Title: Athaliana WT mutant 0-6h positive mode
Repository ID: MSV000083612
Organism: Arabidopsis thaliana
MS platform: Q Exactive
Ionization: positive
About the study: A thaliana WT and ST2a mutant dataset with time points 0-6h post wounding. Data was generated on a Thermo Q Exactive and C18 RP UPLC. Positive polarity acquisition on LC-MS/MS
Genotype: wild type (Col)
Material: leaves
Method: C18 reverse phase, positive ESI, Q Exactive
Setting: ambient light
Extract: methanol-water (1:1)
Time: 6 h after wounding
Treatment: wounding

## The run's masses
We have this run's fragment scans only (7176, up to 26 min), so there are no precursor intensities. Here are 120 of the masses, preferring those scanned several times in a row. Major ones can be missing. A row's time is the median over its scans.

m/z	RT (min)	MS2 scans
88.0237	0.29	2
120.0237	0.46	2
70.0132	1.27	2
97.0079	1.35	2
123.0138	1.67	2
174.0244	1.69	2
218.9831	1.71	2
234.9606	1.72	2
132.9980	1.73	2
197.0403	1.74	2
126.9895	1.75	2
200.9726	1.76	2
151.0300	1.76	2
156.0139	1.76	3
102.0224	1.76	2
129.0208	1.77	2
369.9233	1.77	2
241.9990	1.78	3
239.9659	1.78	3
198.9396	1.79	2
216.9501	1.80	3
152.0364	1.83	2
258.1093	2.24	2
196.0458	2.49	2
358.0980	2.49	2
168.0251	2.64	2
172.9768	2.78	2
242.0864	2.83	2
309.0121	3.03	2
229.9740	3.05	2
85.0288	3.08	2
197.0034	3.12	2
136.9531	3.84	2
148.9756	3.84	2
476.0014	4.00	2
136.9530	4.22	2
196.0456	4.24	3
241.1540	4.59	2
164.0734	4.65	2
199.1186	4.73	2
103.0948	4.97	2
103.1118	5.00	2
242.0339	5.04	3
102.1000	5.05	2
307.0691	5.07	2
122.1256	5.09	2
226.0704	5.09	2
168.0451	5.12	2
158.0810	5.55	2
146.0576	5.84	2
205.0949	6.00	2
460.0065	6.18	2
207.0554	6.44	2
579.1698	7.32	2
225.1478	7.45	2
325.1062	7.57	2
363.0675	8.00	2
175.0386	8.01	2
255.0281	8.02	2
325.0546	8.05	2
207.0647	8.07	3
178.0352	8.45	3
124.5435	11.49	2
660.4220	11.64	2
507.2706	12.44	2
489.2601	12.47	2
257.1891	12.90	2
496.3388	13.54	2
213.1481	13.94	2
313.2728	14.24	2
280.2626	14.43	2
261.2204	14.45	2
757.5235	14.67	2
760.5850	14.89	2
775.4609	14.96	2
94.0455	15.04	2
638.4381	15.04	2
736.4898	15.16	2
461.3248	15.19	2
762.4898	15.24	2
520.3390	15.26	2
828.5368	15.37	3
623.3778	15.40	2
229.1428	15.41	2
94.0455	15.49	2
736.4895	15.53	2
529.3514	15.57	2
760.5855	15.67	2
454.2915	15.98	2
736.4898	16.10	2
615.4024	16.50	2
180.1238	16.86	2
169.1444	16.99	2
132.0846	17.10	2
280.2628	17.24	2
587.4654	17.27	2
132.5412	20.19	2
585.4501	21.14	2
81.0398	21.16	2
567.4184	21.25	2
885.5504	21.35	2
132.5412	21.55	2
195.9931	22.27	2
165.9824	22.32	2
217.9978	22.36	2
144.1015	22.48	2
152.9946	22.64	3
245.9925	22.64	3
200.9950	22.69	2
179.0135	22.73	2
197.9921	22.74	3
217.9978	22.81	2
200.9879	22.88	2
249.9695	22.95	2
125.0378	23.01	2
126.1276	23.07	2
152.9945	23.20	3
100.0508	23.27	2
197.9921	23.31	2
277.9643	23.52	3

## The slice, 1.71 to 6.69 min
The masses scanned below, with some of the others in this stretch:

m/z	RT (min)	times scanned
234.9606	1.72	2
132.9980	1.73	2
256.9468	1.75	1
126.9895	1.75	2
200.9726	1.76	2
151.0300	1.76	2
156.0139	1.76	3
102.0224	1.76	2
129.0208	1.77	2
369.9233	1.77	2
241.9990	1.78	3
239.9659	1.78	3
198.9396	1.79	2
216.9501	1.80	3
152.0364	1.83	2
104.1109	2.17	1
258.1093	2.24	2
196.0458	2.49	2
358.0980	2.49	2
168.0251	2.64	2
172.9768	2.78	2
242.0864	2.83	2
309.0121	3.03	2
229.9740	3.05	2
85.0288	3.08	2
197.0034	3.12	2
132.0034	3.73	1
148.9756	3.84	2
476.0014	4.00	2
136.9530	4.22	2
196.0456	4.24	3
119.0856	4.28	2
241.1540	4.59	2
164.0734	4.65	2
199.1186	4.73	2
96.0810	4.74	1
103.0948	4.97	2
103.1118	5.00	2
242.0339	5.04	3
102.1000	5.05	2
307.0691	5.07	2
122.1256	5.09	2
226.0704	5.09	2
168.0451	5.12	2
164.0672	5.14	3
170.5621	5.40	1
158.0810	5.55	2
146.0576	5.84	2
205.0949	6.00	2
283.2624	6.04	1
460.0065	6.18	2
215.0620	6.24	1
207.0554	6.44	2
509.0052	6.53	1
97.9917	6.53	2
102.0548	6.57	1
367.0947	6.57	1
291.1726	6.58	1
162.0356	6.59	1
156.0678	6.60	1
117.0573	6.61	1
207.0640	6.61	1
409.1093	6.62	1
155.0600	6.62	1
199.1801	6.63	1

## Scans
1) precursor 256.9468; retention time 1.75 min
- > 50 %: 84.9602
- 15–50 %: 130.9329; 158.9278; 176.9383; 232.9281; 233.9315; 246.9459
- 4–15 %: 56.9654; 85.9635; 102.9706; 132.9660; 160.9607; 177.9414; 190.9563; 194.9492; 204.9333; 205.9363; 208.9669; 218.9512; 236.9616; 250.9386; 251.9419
Likely inorganic or metal-containing ion.

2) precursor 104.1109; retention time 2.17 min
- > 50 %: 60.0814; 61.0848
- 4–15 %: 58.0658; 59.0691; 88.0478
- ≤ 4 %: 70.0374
Formula: undetermined. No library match.

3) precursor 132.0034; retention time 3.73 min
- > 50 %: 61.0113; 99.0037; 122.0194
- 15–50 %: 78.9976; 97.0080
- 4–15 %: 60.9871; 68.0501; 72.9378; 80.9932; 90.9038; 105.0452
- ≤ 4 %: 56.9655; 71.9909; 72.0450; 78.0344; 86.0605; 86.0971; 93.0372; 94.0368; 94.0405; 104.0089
Formula: undetermined. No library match.

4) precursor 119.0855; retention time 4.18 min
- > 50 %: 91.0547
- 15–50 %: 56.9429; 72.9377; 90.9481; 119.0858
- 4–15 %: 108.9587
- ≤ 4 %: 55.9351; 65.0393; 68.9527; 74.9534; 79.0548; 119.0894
Precursor loses C2H4 to 91.0547. Low-mass fragments fit 91.0547 C7H7+. Commonly read as 91.0547 (benzyl or tropylium), though other structures fit. Formula: undetermined. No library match.

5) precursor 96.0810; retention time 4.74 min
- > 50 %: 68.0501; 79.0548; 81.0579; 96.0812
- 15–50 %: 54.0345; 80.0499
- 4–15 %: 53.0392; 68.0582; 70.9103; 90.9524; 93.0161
Ion C6H10N+, likely [M+H]+ of C6H9N; structure open.
Possible structures for C6H9N [M+H]+ (probability):
2,5-Dimethyl-1H-pyrrole, Cc1ccc(C)[nH]1 (16%)
something else (84%)
Assigned peaks:
53.0392 C4H5+ loss of C2H5N
54.0345 C3H4N+ loss of C3H6
68.0501 C4H6N+ loss of C2H4
79.0548 C6H7+ loss of NH3
80.0499 C5H6N+ loss of CH4
96.0812 C6H10N+ (precursor)

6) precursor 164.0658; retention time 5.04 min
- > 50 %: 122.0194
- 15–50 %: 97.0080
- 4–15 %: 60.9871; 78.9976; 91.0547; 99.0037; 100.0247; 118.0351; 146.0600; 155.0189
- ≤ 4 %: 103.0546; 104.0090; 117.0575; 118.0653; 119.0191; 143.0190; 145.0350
Precursor loses C3H6 to 122.0194. Low-mass fragments fit 91.0547 C7H7+. Formula: undetermined. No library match.

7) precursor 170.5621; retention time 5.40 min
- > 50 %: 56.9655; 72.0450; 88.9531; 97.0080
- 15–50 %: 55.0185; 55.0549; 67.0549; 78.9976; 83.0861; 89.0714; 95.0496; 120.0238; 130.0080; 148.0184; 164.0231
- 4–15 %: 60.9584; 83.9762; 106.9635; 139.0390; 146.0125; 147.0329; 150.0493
Formula: undetermined. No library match.

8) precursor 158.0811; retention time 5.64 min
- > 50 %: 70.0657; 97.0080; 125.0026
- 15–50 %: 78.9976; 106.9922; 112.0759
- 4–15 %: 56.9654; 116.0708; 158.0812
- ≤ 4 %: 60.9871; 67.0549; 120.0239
[M+H]+ of C7H11NO3, probably N-acetylproline, CC(=O)N1CCCC1C(=O)O. Much of the strong signal is not assigned to this ion.

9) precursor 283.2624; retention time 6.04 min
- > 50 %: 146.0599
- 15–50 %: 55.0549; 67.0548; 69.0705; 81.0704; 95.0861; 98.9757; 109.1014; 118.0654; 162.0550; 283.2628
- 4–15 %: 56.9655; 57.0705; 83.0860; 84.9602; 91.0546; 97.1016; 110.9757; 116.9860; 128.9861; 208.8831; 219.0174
Composition C18H35O2+; not identified further. Much of the strong signal is not assigned to this ion.

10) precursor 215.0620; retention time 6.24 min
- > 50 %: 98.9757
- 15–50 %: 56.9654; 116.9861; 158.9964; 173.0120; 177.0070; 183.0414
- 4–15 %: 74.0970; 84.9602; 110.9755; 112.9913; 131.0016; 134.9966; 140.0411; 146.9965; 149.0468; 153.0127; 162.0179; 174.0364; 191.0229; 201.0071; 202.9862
Formula: undetermined. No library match.

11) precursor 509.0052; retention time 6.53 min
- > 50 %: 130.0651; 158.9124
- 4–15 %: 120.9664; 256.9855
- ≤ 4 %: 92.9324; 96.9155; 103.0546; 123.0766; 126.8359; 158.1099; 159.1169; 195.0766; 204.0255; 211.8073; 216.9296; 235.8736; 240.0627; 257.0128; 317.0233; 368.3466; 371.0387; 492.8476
Composition C16H19KN2NaO9S2+; not identified further. Another ion of the same compound would help confirm this. Much of the strong signal is not assigned to this ion.

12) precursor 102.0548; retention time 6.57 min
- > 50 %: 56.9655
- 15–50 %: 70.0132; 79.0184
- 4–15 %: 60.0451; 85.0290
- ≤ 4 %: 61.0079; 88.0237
Tentative composition C4H8NO2+. Much of the strong signal is not assigned to this ion.

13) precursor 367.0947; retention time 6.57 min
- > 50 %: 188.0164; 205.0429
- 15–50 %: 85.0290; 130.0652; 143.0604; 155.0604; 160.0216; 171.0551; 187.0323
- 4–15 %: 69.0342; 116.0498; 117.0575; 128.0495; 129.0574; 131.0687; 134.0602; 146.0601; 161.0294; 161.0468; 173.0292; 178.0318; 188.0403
[M+H]+ of C16H18N2O6S; a weak lead is OCC1OC(SC(=NO)c2cnc3ccccc3c2)C(O)C(O)C1O or something close to it.
Possible structures for C16H18N2O6S [M+H]+ (probability):
OCC1OC(SC(=NO)c2cnc3ccccc3c2)C(O)C(O)C1O (30%)
something else (70%)
Assigned peaks:
69.0342 C4H5O+
85.0290 C4H5O2+
116.0498 C8H6N+
117.0575 C8H7N+•
128.0495 C9H6N+
129.0574 C9H7N+•
130.0652 C9H8N+
134.0602 C8H8NO+
143.0604 C9H7N2+
146.0601 C9H8NO+
155.0604 C10H7N2+
160.0216 C9H6NS+
161.0294 C9H7NS+•
171.0551 C10H7N2O+
173.0292 C10H7NS+•
178.0318 C9H8NOS+
187.0323 C10H7N2S+
188.0164 C10H6NOS+
188.0403 C10H8N2S+•
205.0429 C10H9N2OS+

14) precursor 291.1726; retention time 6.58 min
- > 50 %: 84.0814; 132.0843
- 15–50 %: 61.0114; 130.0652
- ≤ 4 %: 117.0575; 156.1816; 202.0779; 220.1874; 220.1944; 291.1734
Tentative composition C13H27N2O3S+.
Assigned peaks:
61.0114 C2H5S+
84.0814 C5H10N+
130.0652 C9H8N+
132.0843 C6H14NS+
291.1734 C13H27N2O3S+ (precursor)

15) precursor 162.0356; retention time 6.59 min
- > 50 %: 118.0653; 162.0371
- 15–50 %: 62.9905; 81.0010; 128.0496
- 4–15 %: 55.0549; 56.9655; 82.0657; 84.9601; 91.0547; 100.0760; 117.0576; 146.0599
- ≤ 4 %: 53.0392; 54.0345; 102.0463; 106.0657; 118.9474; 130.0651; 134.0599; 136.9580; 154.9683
Ion C9H8NS+, likely [M+H]+ of C9H7NS; structure open.
Assigned peaks:
91.0547 C7H7+ loss of C2HNS
117.0576 C8H7N+•
118.0653 C8H8N+ loss of CS
128.0496 C9H6N+ loss of H2S
130.0651 C9H8N+ loss of S
162.0371 C9H8NS+ (precursor)

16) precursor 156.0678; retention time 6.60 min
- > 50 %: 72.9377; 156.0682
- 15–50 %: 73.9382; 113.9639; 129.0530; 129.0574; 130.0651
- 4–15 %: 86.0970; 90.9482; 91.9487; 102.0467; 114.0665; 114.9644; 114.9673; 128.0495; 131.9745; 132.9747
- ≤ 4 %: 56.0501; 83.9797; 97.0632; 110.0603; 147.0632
Precursor loses HCN to 129.0574. Low-mass fragments fit 128.0495 C9H6N+. Formula: undetermined. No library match.

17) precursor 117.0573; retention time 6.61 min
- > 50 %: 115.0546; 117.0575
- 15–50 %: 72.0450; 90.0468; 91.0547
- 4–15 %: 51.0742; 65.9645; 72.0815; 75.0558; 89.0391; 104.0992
Precursor loses HCN to 90.0468. Low-mass fragments fit 89.0391 C7H5+. Formula: undetermined. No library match.

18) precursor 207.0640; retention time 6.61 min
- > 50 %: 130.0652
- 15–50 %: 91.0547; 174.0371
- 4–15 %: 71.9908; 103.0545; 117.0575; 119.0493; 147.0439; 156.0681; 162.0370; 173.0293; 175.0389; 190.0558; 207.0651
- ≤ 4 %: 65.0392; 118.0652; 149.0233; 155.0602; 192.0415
Tentative composition C11H11O4+. A better scan would help confirm this. Much of the strong signal is not assigned to this ion.

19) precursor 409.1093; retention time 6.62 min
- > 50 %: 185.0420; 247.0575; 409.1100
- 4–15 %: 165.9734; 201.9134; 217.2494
Ion C17H22NaO10+, likely [M+Na]+ of C17H22O10; structure open.
Assigned peaks:
185.0420 C6H10NaO5+
247.0575 C11H12NaO5+
409.1100 C17H22NaO10+ (precursor)

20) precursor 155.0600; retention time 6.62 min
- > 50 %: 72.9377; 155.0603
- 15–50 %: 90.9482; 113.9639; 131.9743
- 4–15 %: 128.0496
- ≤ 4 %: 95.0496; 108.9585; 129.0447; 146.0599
Tentative composition C10H7N2+. May be an in-source fragment. Much of the strong signal is not assigned to this ion.

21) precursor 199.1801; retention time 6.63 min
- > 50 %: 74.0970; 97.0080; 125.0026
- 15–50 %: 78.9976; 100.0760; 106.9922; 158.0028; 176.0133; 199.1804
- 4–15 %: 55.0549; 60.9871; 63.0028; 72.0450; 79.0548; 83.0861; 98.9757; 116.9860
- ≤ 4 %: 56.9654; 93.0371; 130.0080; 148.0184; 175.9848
Ion C11H23N2O+, likely [M+H]+ of C11H22N2O; structure open. Much of the strong signal is not assigned to this ion.

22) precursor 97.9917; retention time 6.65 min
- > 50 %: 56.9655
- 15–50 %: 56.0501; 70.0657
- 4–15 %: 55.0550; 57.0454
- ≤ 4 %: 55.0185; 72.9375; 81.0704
Formula: undetermined. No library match.

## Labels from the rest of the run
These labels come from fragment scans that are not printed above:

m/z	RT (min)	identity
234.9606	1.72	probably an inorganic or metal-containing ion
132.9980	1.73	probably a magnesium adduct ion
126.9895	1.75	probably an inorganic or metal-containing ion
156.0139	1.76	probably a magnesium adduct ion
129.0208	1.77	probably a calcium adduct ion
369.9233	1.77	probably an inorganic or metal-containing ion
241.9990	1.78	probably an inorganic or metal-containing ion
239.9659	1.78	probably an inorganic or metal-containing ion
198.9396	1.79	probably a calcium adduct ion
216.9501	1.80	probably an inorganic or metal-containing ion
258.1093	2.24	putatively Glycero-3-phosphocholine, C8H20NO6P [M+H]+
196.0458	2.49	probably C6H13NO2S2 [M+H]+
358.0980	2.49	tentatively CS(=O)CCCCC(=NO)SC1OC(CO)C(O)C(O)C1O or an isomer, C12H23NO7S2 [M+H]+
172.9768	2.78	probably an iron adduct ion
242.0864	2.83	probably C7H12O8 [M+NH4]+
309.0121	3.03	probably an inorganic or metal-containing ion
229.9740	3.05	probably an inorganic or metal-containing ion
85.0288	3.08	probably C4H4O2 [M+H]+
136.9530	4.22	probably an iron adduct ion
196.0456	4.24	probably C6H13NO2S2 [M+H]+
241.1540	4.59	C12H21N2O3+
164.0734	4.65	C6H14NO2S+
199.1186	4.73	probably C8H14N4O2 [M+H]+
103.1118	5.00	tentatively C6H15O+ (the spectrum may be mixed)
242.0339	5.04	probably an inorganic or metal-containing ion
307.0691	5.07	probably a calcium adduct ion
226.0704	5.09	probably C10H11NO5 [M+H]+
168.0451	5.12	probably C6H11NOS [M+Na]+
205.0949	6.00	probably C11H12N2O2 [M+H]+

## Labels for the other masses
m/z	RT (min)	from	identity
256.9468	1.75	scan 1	probably an inorganic or metal-containing ion
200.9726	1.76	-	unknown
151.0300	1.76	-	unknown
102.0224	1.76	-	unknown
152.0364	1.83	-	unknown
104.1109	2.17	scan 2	unknown
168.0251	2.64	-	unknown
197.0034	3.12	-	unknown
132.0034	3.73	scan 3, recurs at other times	unknown (perhaps background, or a peak's tail)
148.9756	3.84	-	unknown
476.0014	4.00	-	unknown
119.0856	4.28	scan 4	unknown
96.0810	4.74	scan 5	probably C6H9N [M+H]+
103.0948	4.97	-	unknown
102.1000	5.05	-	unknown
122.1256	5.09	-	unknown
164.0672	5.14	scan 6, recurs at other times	unknown (perhaps background, or a peak's tail)
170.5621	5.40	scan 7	unknown
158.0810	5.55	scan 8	likely N-acetylproline, C7H11NO3 [M+H]+ (the spectrum may be mixed)
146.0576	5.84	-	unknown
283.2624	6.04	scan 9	probably C18H35O2+ (the spectrum may be mixed)
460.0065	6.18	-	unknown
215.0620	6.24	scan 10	unknown
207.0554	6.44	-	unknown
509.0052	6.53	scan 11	probably C16H19KN2NaO9S2+ (the spectrum may be mixed)
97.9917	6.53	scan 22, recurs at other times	unknown (perhaps background, or a peak's tail)
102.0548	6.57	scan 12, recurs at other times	tentatively C4H8NO2+ (the spectrum may be mixed) (perhaps background, or a peak's tail)
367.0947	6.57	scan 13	tentatively OCC1OC(SC(=NO)c2cnc3ccccc3c2)C(O)C(O)C1O or an isomer, C16H18N2O6S [M+H]+
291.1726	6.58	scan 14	tentatively C13H27N2O3S+
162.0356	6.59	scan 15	probably C9H7NS [M+H]+
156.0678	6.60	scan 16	unknown
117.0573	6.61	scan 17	unknown
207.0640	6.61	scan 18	tentatively C11H11O4+ (the spectrum may be mixed)
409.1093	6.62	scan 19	probably C17H22O10 [M+Na]+
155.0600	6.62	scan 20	tentatively C10H7N2+ (the spectrum may be mixed)
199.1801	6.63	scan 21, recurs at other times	probably C11H22N2O [M+H]+ (the spectrum may be mixed) (perhaps background, or a peak's tail)